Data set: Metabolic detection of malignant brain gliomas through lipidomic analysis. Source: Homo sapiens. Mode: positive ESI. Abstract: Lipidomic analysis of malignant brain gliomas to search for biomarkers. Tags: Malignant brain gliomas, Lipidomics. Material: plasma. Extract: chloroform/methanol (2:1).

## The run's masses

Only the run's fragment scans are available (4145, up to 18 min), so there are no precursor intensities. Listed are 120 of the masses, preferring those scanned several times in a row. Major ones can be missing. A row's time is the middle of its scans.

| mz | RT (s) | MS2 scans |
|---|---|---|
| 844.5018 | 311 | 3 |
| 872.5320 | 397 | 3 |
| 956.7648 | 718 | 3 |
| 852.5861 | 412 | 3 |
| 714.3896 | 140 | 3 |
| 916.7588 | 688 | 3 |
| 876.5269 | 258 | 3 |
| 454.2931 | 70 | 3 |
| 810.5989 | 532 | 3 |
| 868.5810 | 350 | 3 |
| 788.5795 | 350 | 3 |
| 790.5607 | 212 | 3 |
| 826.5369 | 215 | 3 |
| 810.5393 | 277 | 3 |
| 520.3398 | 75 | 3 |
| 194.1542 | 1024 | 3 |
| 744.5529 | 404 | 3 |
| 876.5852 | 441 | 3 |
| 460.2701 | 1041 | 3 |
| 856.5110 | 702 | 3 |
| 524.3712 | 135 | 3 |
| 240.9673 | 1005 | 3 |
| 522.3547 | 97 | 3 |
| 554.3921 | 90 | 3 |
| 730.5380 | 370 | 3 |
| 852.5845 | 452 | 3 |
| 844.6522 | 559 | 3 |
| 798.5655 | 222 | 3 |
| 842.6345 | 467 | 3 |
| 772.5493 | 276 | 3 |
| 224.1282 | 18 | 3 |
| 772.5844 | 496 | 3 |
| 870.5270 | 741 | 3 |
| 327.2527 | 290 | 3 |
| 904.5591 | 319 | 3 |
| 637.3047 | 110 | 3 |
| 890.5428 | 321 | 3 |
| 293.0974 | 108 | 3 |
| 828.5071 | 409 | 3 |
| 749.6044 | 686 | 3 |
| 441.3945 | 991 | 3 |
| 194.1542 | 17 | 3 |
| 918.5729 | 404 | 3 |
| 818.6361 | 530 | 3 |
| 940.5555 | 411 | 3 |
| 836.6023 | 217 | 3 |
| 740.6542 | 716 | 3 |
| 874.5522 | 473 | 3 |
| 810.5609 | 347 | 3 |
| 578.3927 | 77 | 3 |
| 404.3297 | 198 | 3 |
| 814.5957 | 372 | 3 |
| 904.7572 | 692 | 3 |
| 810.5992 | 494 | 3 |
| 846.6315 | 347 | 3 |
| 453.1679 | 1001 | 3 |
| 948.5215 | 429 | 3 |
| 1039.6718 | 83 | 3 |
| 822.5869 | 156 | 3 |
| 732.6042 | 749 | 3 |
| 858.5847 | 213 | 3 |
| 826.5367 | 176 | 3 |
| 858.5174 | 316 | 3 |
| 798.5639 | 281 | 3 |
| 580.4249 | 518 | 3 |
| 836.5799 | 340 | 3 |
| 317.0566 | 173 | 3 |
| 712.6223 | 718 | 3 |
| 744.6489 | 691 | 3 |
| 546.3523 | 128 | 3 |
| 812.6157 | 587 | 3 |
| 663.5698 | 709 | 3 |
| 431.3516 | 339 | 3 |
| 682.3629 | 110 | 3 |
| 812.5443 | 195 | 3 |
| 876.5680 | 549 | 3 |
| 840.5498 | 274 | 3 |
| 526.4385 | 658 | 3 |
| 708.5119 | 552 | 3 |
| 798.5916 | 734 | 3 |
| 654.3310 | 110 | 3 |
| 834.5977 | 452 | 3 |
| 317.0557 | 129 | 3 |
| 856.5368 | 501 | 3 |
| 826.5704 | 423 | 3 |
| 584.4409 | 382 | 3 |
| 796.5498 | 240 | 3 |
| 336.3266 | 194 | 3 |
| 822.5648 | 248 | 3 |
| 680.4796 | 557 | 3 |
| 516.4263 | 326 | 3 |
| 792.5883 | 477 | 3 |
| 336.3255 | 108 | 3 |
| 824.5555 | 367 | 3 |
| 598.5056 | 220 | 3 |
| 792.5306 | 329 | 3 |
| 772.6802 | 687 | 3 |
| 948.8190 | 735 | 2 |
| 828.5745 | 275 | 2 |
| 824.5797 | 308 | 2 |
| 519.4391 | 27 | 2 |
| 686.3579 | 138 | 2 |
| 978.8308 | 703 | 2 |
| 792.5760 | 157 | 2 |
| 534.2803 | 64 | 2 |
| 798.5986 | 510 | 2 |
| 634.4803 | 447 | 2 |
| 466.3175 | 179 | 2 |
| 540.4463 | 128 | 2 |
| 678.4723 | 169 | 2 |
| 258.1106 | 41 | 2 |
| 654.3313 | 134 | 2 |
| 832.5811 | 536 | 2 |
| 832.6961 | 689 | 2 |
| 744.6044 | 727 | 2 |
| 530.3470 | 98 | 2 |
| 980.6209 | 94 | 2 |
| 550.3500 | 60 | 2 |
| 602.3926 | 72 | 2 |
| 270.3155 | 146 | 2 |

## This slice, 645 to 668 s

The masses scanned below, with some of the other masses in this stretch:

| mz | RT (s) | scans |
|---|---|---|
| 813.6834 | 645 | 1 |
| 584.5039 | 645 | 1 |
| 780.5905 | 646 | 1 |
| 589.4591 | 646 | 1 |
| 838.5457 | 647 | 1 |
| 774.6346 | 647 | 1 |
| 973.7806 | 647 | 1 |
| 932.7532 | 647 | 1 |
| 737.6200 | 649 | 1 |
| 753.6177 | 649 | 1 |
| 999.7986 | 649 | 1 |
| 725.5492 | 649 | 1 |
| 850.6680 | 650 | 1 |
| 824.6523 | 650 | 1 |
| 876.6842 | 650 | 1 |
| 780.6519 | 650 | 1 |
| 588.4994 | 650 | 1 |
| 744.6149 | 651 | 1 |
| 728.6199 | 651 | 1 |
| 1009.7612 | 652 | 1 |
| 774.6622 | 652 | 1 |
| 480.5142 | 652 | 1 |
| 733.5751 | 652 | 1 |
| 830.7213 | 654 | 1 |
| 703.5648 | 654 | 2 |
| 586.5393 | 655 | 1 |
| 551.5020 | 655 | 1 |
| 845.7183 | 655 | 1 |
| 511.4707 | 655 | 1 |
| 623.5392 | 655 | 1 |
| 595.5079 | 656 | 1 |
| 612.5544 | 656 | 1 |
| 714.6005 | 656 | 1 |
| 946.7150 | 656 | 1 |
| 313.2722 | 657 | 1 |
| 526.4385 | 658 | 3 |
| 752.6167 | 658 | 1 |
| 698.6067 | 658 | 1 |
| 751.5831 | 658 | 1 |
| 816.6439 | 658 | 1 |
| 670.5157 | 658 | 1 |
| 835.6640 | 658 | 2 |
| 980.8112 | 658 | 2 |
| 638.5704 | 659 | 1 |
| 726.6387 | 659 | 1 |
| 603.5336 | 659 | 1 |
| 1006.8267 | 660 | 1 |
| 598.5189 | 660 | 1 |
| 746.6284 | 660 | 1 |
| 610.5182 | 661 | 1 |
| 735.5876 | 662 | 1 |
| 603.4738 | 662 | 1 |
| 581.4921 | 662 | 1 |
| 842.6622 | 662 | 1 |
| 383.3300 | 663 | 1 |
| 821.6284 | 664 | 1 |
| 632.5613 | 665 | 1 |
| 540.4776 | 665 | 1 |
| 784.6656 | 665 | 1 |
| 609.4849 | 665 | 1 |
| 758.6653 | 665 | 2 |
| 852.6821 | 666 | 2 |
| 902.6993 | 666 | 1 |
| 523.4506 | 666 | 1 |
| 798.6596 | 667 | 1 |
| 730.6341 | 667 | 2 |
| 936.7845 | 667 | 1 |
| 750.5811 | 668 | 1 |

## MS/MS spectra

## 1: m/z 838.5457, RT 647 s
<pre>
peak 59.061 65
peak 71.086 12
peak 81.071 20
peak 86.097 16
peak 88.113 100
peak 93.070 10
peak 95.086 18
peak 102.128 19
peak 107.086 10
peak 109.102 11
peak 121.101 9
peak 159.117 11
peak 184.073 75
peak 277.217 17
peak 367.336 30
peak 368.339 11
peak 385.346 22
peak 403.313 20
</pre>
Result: Small ions: 159.117 C12H15+, 121.101 C9H13+, 109.102 C8H13+, 107.086 C8H11+, 102.128 C6H16N+, 95.086 C7H11+, 93.070 C7H9+, 88.113 C5H14N+, 86.097 C5H12N+, 81.071 C6H9+, 71.086 C5H11+, 59.061 C2H7N2+.

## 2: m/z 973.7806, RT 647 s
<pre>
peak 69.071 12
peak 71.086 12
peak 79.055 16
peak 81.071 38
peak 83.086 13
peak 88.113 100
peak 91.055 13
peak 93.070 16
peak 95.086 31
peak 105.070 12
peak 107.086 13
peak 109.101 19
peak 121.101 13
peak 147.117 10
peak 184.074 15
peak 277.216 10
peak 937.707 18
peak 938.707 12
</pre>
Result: Small ions: 147.117 C11H15+, 121.101 C9H13+, 109.101 C8H13+, 107.086 C8H11+, 105.070 C8H9+, 95.086 C7H11+, 93.070 C7H9+, 91.055 C7H7+, 88.113 C5H14N+, 83.086 C6H11+, 81.071 C6H9+, 79.055 C6H7+, 71.086 C5H11+, 69.071 C5H9+.

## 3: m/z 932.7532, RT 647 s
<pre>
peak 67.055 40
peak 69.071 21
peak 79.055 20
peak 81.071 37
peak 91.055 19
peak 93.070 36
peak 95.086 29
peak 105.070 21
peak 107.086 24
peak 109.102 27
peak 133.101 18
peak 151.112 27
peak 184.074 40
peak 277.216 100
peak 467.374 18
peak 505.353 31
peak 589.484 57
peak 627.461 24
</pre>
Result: Small ions: 133.101 C10H13+, 109.102 C8H13+, 107.086 C8H11+, 105.070 C8H9+, 95.086 C7H11+, 93.070 C7H9+, 91.055 C7H7+, 81.071 C6H9+, 79.055 C6H7+, 69.071 C5H9+, 67.055 C5H7+.

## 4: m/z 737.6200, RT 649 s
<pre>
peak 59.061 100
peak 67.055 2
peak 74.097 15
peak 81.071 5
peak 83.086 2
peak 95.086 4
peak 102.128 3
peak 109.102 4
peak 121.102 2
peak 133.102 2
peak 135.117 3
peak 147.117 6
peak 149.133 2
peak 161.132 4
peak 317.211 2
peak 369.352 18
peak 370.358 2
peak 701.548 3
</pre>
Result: Small ions: 147.117 C11H15+, 81.071 C6H9+, 74.097 C4H12N+, 59.061 C2H7N2+.

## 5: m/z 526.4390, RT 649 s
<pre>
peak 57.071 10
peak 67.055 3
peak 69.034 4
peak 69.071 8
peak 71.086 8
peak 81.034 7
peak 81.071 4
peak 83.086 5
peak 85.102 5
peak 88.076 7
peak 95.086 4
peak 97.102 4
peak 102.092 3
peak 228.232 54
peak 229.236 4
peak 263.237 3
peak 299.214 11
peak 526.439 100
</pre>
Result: Small ions: 97.102 C7H13+, 95.086 C7H11+, 88.076 C4H10NO+, 85.102 C6H13+, 83.086 C6H11+, 81.071 C6H9+, 81.034 C5H5O+, 71.086 C5H11+, 69.071 C5H9+, 69.034 C4H5O+, 67.055 C5H7+, 57.071 C4H9+.

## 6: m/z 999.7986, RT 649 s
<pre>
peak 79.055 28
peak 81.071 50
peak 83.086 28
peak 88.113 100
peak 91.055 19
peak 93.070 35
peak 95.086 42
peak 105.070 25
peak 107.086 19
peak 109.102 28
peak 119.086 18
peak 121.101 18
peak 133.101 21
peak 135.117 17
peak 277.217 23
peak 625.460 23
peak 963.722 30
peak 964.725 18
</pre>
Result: Small ions: 135.117 C10H15+, 133.101 C10H13+, 121.101 C9H13+, 119.086 C9H11+, 109.102 C8H13+, 107.086 C8H11+, 105.070 C8H9+, 95.086 C7H11+, 93.070 C7H9+, 91.055 C7H7+, 88.113 C5H14N+, 83.086 C6H11+, 81.071 C6H9+, 79.055 C6H7+.

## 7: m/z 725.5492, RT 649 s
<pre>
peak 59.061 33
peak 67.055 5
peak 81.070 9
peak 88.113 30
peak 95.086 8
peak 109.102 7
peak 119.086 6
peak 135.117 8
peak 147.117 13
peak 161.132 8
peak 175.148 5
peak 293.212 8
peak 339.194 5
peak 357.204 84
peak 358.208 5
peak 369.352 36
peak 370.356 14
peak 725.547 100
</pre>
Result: Small ions: 161.132 C12H17+, 147.117 C11H15+, 135.117 C10H15+, 119.086 C9H11+, 109.102 C8H13+, 95.086 C7H11+, 88.113 C5H14N+, 81.070 C6H9+, 67.055 C5H7+, 59.061 C2H7N2+.

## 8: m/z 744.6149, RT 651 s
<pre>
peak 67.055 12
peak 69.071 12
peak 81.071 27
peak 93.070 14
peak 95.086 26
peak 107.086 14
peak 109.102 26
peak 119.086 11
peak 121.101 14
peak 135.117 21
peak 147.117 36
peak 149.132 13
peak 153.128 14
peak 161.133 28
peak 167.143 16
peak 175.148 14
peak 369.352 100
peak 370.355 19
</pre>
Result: Formula candidates: C46H82NO6+, score 0.55. Top candidate: [M+NH4]+ of C46H78O6. Assuming C46H82NO6+: assigned product ions: 369.352 C27H45+, 175.148 C13H19+, 167.143 C11H19O+, 161.133 C12H17+, 153.128 C10H17O+, 149.132 C11H17+, 147.117 C11H15+, 135.117 C10H15+, 121.101 C9H13+, 119.086 C9H11+, 109.102 C8H13+, 107.086 C8H11+, 95.086 C7H11+, 93.070 C7H9+, 81.071 C6H9+, 69.071 C5H9+, 67.055 C5H7+.

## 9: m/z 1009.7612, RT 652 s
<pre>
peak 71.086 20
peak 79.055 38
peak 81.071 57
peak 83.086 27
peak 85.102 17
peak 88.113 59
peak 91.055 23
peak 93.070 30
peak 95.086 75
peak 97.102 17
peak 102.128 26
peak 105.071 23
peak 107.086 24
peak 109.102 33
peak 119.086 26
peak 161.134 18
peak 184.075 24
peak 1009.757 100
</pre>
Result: Small ions: 161.134 C12H17+, 119.086 C9H11+, 109.102 C8H13+, 107.086 C8H11+, 105.071 C8H9+, 102.128 C6H16N+, 97.102 C7H13+, 95.086 C7H11+, 93.070 C7H9+, 91.055 C7H7+, 88.113 C5H14N+, 85.102 C6H13+, 83.086 C6H11+, 81.071 C6H9+, 79.055 C6H7+, 71.086 C5H11+.

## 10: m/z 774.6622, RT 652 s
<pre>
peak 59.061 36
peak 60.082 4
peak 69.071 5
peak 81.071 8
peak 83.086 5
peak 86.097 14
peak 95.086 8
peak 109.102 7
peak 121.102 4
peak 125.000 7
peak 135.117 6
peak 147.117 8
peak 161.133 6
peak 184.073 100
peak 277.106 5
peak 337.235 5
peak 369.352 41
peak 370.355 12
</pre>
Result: Small ions: 161.133 C12H17+, 147.117 C11H15+, 135.117 C10H15+, 109.102 C8H13+, 95.086 C7H11+, 86.097 C5H12N+, 81.071 C6H9+, 59.061 C2H7N2+.

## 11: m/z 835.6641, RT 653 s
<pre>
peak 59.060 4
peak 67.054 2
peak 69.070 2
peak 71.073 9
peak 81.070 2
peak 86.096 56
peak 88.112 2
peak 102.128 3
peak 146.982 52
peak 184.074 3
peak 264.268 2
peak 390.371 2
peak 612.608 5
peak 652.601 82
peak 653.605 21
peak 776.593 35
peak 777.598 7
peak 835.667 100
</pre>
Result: Lipid SM 42:2;O2 (C47H93N2O6P, [M+Na]+); chains and positions are not fixed. (p = 0.93).
Peaks:
  835.667 C47H93N2NaO6P+ precursor
  776.593 C44H84NNaO6P+ loss of C3H9N
  146.982 C2H5NaO4P+
  86.096 C5H12N+
  59.060 C2H7N2+

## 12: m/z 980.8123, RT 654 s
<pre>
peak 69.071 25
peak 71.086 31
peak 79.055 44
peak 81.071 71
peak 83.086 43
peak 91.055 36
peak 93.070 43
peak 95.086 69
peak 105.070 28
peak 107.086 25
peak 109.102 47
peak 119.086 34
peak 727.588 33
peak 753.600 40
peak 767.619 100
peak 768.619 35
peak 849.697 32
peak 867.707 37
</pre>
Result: Small ions: 119.086 C9H11+, 109.102 C8H13+, 107.086 C8H11+, 105.070 C8H9+, 95.086 C7H11+, 93.070 C7H9+, 91.055 C7H7+, 83.086 C6H11+, 81.071 C6H9+, 79.055 C6H7+, 71.086 C5H11+, 69.071 C5H9+.

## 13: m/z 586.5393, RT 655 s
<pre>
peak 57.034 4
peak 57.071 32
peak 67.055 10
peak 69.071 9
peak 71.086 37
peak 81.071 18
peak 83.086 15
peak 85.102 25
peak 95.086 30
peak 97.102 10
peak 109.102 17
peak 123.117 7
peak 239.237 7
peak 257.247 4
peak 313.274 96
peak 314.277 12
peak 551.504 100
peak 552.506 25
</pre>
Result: diacylglycerol; DG 16:0_16:0; C35H68O5; [M+NH4]+. The spectrum gives chain length, not branching or attachment site.
Peaks:
  551.504 C35H67O4+ loss of H2O + NH3
  313.274 C19H37O3+
  239.237 C16H31O+
  123.117 C9H15+
  109.102 C8H13+
  97.102 C7H13+
  95.086 C7H11+
  85.102 C6H13+
  83.086 C6H11+
  81.071 C6H9+
  71.086 C5H11+
  69.071 C5H9+
  67.055 C5H7+
  57.071 C4H9+
  57.034 C3H5O+

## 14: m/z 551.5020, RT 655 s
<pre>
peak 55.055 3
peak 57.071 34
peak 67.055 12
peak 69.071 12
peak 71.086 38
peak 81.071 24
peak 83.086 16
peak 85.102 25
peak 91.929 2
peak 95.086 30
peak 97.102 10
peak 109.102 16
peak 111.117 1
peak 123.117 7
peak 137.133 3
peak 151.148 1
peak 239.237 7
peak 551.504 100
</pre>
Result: Appears at about the same time as scan 13, and the two masses fit one molecule, C35H68O5, as [M+NH4]+ there and [M+H-H2O]+ here. That would make the ion C35H67O4+.
Peaks:
  551.504 C35H67O4+ precursor
  239.237 C16H31O+
  137.133 C10H17+
  123.117 C9H15+
  109.102 C8H13+
  97.102 C7H13+
  95.086 C7H11+
  85.102 C6H13+
  83.086 C6H11+
  81.071 C6H9+
  71.086 C5H11+
  69.071 C5H9+
  67.055 C5H7+
  57.071 C4H9+
  55.055 C4H7+

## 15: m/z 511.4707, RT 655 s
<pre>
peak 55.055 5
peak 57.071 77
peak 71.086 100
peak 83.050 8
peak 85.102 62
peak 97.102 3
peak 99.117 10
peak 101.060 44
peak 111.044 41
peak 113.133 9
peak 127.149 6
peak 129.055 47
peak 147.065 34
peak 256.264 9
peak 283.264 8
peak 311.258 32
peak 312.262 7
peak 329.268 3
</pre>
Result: Composition C32H63O4+; not identified further. (p = 0.99). Likely class: Fatty Acyls.
Peaks:
  311.258 C19H35O3+
  283.264 C18H35O2+
  147.065 C6H11O4+
  129.055 C6H9O3+
  127.149 C9H19+
  113.133 C8H17+
  111.044 C6H7O2+
  101.060 C5H9O2+
  99.117 C7H15+
  85.102 C6H13+
  83.050 C5H7O+
  71.086 C5H11+
  57.071 C4H9+
  55.055 C4H7+

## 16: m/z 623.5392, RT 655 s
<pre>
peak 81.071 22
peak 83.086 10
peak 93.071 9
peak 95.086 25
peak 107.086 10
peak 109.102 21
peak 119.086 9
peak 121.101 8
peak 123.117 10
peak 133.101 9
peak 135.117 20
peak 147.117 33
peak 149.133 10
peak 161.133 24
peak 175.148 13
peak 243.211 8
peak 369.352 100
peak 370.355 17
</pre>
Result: Tentatively the lipid CE 15:2;O (C42H70O3, [M+H]+). (p = 0.53).
Peaks:
  369.352 C27H45+
  243.211 C18H27+
  175.148 C13H19+
  161.133 C12H17+
  149.133 C11H17+
  147.117 C11H15+
  135.117 C10H15+
  133.101 C10H13+
  123.117 C9H15+
  121.101 C9H13+
  119.086 C9H11+
  109.102 C8H13+
  107.086 C8H11+
  95.086 C7H11+
  93.071 C7H9+
  83.086 C6H11+
  81.071 C6H9+

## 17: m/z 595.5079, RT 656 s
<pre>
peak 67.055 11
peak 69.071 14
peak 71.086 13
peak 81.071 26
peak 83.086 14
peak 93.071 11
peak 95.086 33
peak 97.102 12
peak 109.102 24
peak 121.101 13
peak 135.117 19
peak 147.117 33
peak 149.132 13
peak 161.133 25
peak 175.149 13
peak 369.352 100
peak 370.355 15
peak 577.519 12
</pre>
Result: Formula candidates: C40H67O3+, score 0.69. Top candidate: [M+H]+ of C40H66O3. Assuming C40H67O3+: assigned ions: 369.352 C27H45+, 175.149 C13H19+, 161.133 C12H17+, 149.132 C11H17+, 147.117 C11H15+, 135.117 C10H15+, 121.101 C9H13+, 109.102 C8H13+, 97.102 C7H13+, 95.086 C7H11+, 93.071 C7H9+, 83.086 C6H11+, 81.071 C6H9+, 71.086 C5H11+, 69.071 C5H9+, 67.055 C5H7+.

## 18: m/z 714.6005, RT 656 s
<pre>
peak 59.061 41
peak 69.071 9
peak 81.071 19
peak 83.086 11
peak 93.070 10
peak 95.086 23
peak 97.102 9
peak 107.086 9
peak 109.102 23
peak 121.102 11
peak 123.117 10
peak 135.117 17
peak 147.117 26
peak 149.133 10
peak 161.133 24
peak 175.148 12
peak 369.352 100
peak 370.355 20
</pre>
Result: Ion formula probably C45H80NO5+. (p = 0.69).
Peaks:
  369.352 C27H45+
  175.148 C13H19+
  161.133 C12H17+
  149.133 C11H17+
  147.117 C11H15+
  135.117 C10H15+
  123.117 C9H15+
  121.102 C9H13+
  109.102 C8H13+
  107.086 C8H11+
  97.102 C7H13+
  95.086 C7H11+
  93.070 C7H9+
  83.086 C6H11+
  81.071 C6H9+
  69.071 C5H9+

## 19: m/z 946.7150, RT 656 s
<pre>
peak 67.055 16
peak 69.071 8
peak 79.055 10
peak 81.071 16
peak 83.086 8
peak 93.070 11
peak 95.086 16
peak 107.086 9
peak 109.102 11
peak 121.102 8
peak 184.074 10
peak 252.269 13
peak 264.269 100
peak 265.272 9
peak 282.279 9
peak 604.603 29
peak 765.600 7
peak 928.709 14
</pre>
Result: Likely formula C52H99NO13 ([M+H]+, ion C52H100NO13+). (p = 0.82). Likely class: Sphingolipids.
Peaks:
  928.709 C52H98NO12+ loss of H2O
  604.603 C40H78NO2+
  282.279 C18H36NO+
  264.269 C18H34N+
  252.269 C17H34N+
  121.102 C9H13+
  109.102 C8H13+
  107.086 C8H11+
  95.086 C7H11+
  93.070 C7H9+
  83.086 C6H11+
  81.071 C6H9+
  79.055 C6H7+
  69.071 C5H9+
  67.055 C5H7+

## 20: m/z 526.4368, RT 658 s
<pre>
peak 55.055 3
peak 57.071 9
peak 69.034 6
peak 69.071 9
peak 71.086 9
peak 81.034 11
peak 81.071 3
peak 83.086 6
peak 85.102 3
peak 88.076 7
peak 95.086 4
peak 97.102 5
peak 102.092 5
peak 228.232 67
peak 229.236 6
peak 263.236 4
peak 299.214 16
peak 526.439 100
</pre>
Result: Formula candidates: C33H56N3O2+, score 0.18. Small ions: 97.102 C7H13+, 95.086 C7H11+, 88.076 C4H10NO+, 85.102 C6H13+, 83.086 C6H11+, 81.034 C5H5O+, 71.086 C5H11+, 69.071 C5H9+, 69.034 C4H5O+, 57.071 C4H9+.

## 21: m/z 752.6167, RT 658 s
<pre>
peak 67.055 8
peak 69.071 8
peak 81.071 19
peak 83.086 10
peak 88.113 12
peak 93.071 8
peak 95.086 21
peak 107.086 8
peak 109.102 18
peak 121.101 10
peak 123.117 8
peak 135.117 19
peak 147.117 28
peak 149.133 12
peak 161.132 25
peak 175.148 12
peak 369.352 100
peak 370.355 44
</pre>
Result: Ion formula probably C46H83NNaO5+. This ion alone may not settle the call. (p = 0.81).
Peaks:
  175.148 C13H19+
  161.132 C12H17+
  149.133 C11H17+
  147.117 C11H15+
  135.117 C10H15+
  123.117 C9H15+
  121.101 C9H13+
  109.102 C8H13+
  107.086 C8H11+
  95.086 C7H11+
  93.071 C7H9+
  88.113 C5H14N+
  83.086 C6H11+
  81.071 C6H9+
  69.071 C5H9+
  67.055 C5H7+

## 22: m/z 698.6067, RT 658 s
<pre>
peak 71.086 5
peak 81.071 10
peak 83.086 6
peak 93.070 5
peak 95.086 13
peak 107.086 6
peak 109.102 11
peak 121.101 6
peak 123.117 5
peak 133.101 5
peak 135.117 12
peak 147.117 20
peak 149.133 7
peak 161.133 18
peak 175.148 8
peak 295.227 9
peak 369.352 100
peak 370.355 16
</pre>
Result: Likely formula C45H76O4 ([M+NH4]+, ion C45H80NO4+). (p = 0.80).
Peaks:
  369.352 C27H45+
  295.227 C18H31O3+
  175.148 C13H19+
  161.133 C12H17+
  149.133 C11H17+
  147.117 C11H15+
  135.117 C10H15+
  133.101 C10H13+
  123.117 C9H15+
  121.101 C9H13+
  109.102 C8H13+
  107.086 C8H11+
  95.086 C7H11+
  93.070 C7H9+
  83.086 C6H11+
  81.071 C6H9+
  71.086 C5H11+

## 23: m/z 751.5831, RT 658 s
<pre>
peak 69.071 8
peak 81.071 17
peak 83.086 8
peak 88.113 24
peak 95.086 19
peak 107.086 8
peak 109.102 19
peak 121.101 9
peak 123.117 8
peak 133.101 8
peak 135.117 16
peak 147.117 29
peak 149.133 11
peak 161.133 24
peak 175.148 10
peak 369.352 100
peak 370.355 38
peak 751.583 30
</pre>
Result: Formula candidates: C43H79N2O8+, score 0.14. Small ions: 161.133 C12H17+, 149.133 C11H17+, 147.117 C11H15+, 135.117 C10H15+, 133.101 C10H13+, 123.117 C9H15+, 121.101 C9H13+, 109.102 C8H13+, 107.086 C8H11+, 95.086 C7H11+, 88.113 C5H14N+, 83.086 C6H11+, 81.071 C6H9+, 69.071 C5H9+.

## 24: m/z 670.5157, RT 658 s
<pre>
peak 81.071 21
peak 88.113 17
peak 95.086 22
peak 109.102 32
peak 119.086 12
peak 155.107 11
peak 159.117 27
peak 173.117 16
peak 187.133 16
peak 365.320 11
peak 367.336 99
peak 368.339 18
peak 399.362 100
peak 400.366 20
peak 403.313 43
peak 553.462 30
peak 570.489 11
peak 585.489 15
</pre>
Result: Formula candidates: C40H68N3O5+, score 0.11. Small ions: 159.117 C12H15+, 119.086 C9H11+, 109.102 C8H13+, 95.086 C7H11+, 88.113 C5H14N+, 81.071 C6H9+.

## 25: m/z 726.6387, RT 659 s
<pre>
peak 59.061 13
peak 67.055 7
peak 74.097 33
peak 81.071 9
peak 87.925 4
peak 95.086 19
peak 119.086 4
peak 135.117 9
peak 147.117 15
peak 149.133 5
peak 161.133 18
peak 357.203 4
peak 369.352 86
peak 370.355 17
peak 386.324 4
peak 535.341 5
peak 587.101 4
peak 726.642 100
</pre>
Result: Ion formula probably C47H84NO4+. (p = 0.83). Likely class: Steroids and steroid derivatives.
Peaks:
  726.642 C47H84NO4+ precursor
  369.352 C27H45+
  161.133 C12H17+
  149.133 C11H17+
  147.117 C11H15+
  135.117 C10H15+
  119.086 C9H11+
  95.086 C7H11+
  81.071 C6H9+
  67.055 C5H7+

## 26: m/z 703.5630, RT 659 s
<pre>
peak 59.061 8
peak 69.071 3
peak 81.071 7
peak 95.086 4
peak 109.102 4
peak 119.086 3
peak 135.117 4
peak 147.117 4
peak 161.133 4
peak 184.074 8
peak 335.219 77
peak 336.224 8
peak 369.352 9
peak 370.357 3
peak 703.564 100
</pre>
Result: Comes out with scan 22, and the two masses fit one molecule, C45H76O4, as [M+NH4]+ there and [M+Na]+ here. The ion is then C45H76NaO4+.
Peaks:
  703.564 C45H76NaO4+ precursor
  335.219 C18H32NaO4+
  161.133 C12H17+
  147.117 C11H15+
  135.117 C10H15+
  109.102 C8H13+
  95.086 C7H11+
  81.071 C6H9+
  69.071 C5H9+

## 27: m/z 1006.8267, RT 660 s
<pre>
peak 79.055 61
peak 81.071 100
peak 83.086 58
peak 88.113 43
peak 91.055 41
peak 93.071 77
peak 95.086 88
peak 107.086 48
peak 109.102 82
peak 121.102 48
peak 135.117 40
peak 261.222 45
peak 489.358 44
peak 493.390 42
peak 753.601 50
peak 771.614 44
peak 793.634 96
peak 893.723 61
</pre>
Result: Small ions: 135.117 C10H15+, 121.102 C9H13+, 109.102 C8H13+, 107.086 C8H11+, 95.086 C7H11+, 93.071 C7H9+, 91.055 C7H7+, 88.113 C5H14N+, 83.086 C6H11+, 81.071 C6H9+, 79.055 C6H7+.

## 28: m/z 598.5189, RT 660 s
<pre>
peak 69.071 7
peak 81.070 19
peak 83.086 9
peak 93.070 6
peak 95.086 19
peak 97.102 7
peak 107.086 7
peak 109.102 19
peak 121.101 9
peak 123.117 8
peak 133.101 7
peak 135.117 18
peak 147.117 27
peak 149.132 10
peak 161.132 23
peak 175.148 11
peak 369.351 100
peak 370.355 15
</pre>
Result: Tentatively the lipid CE 12:2;O (C39H64O3, [M+NH4]+). (p = 0.53).
Peaks:
  369.351 C27H45+
  175.148 C13H19+
  161.132 C12H17+
  149.132 C11H17+
  147.117 C11H15+
  135.117 C10H15+
  133.101 C10H13+
  123.117 C9H15+
  121.101 C9H13+
  109.102 C8H13+
  107.086 C8H11+
  97.102 C7H13+
  95.086 C7H11+
  93.070 C7H9+
  83.086 C6H11+
  81.070 C6H9+
  69.071 C5H9+

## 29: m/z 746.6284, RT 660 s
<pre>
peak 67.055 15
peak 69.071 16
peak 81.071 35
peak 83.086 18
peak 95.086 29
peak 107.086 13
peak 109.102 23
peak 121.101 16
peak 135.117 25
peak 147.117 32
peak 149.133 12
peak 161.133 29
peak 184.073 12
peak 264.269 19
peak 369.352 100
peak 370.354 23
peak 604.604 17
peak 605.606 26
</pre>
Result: Formula candidates: C46H84NO6+, score 0.69. Top candidate: [M+NH4]+ of C46H80O6. Assuming C46H84NO6+: fragment formulas: 605.606 C44H77+, 604.604 C40H78NO2+, 369.352 C27H45+, 264.269 C18H34N+, 161.133 C12H17+, 149.133 C11H17+, 147.117 C11H15+, 135.117 C10H15+, 121.101 C9H13+, 109.102 C8H13+, 107.086 C8H11+, 95.086 C7H11+, 83.086 C6H11+, 81.071 C6H9+, 69.071 C5H9+, 67.055 C5H7+.

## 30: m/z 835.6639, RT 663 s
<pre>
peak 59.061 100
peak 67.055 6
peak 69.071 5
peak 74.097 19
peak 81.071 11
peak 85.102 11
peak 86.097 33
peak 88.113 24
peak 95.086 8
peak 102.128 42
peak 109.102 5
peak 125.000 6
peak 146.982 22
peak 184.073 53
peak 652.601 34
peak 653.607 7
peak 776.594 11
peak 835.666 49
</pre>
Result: Probably SM 42:2;O2, C47H93N2O6P, as [M+Na]+. (p = 0.85).
Peaks:
  835.666 C47H93N2NaO6P+ precursor
  776.594 C44H84NNaO6P+ loss of C3H9N
  146.982 C2H5NaO4P+
  109.102 C8H13+
  102.128 C6H16N+
  95.086 C7H11+
  88.113 C5H14N+
  86.097 C5H12N+
  85.102 C6H13+
  81.071 C6H9+
  74.097 C4H12N+
  69.071 C5H9+
  67.055 C5H7+
  59.061 C2H7N2+

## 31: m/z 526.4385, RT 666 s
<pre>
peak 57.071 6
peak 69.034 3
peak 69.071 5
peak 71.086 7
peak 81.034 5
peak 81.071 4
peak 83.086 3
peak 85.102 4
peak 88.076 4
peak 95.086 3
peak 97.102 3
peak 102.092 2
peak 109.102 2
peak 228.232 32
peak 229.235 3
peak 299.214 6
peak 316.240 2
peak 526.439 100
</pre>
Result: Formula candidates: C31H61NO3P+, score 0.65. Top candidate: [M+H]+ of C31H60NO3P. Assuming C31H61NO3P+: peaks explained: 109.102 C8H13+, 97.102 C7H13+, 95.086 C7H11+, 85.102 C6H13+, 83.086 C6H11+, 81.071 C6H9+, 71.086 C5H11+, 69.071 C5H9+, 57.071 C4H9+.

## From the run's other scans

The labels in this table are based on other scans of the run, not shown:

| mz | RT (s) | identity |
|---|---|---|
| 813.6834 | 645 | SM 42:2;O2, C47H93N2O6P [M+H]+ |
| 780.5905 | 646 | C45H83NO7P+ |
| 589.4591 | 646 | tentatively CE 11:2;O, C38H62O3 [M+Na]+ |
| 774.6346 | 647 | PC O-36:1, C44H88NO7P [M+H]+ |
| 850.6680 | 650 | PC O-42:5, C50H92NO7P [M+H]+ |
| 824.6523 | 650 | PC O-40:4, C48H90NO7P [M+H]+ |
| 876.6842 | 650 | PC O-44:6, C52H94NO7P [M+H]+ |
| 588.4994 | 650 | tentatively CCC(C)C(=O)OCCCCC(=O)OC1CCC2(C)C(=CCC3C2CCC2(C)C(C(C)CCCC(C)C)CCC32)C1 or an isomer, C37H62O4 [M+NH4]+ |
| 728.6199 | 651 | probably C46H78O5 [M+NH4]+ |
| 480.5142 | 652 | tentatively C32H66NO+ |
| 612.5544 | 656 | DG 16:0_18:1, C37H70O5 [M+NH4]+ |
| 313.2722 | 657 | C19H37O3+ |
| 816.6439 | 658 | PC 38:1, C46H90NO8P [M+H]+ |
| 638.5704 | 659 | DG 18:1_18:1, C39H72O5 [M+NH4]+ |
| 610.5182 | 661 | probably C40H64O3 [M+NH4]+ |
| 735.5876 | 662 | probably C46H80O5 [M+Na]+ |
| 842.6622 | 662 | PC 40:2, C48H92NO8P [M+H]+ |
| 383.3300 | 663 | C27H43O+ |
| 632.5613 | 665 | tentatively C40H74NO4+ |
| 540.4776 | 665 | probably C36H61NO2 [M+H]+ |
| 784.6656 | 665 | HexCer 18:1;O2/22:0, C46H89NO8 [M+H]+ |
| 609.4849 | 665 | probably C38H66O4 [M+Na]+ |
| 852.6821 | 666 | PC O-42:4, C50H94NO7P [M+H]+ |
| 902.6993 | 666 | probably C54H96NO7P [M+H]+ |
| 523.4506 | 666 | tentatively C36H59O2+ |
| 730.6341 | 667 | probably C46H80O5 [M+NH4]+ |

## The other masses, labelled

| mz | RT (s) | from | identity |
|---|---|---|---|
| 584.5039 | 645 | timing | probably [M+NH4]+ of the molecule that gives 589.4591 (tentatively CE 11:2;O) |
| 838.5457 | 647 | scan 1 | unassigned |
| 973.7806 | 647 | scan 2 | unassigned |
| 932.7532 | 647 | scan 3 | unassigned |
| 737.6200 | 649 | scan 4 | unassigned |
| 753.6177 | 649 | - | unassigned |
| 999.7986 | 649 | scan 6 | unassigned |
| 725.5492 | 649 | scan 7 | unassigned |
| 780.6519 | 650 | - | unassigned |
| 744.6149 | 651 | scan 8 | unassigned |
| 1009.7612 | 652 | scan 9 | unassigned |
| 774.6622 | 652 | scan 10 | unassigned |
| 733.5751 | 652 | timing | probably [M+Na]+ of the molecule that gives 728.6199 (C46H78O5) |
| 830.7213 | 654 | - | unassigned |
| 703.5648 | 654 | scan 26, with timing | probably [M+Na]+ of the molecule that gives 698.6067 (C45H76O4) |
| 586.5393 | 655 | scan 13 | DG 16:0_16:0, C35H68O5 [M+NH4]+ |
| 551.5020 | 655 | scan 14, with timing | probably [M+H-H2O]+ of the molecule that gives 586.5393 (DG 16:0_16:0) |
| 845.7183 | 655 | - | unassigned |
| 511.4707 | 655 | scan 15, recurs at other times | C32H63O4+ (perhaps background, or a peak's tail) |
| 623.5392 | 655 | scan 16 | tentatively CE 15:2;O, C42H70O3 [M+H]+ |
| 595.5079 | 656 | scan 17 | unassigned |
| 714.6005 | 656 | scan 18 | tentatively C45H80NO5+ |
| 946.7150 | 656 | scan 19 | probably C52H99NO13 [M+H]+ |
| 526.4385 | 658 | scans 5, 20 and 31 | unassigned |
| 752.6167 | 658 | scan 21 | tentatively C46H83NNaO5+ |
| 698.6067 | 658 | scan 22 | probably C45H76O4 [M+NH4]+ |
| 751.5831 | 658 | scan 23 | unassigned |
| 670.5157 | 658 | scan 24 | unassigned |
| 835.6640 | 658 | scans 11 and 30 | SM 42:2;O2, C47H93N2O6P [M+Na]+ |
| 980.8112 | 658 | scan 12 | unassigned |
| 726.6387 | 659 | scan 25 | tentatively C47H84NO4+ |
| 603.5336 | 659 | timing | probably [M+H-H2O]+ of the molecule that gives 638.5704 (DG 18:1_18:1) |
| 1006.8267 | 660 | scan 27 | unassigned |
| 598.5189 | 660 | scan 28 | tentatively CE 12:2;O, C39H64O3 [M+NH4]+ |
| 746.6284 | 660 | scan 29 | unassigned |
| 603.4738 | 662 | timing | probably [M+Na]+ of the molecule that gives 598.5189 (tentatively CE 12:2;O) |
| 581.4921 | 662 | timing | probably [M+H]+ of the molecule that gives 598.5189 (tentatively CE 12:2;O) |
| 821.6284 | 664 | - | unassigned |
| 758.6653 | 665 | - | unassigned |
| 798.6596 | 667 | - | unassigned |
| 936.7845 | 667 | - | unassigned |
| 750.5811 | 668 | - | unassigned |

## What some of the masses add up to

- At 646 s, 2 masses probably come from one molecule, tentatively CE 11:2;O (C38H62O3): 589.4591 [M+Na]+ and 584.5039 [M+NH4]+.
- At 651 s, 2 masses probably come from one molecule, C46H78O5: 728.6199 [M+NH4]+ and 733.5751 [M+Na]+.
- At 655 s, 2 masses probably come from one molecule, DG 16:0_16:0 (C35H68O5): 586.5393 [M+NH4]+ and 551.5020 [M+H-H2O]+.
- At 658 s, 2 masses probably come from one molecule, C45H76O4: 698.6067 [M+NH4]+ and 703.5648 [M+Na]+.
- At 659 s, 2 masses probably come from one molecule, DG 18:1_18:1 (C39H72O5): 638.5704 [M+NH4]+ and 603.5336 [M+H-H2O]+.
- At 660 s, 3 masses probably come from one molecule, tentatively CE 12:2;O (C39H64O3): 598.5189 [M+NH4]+, 581.4921 [M+H]+ and 603.4738 [M+Na]+.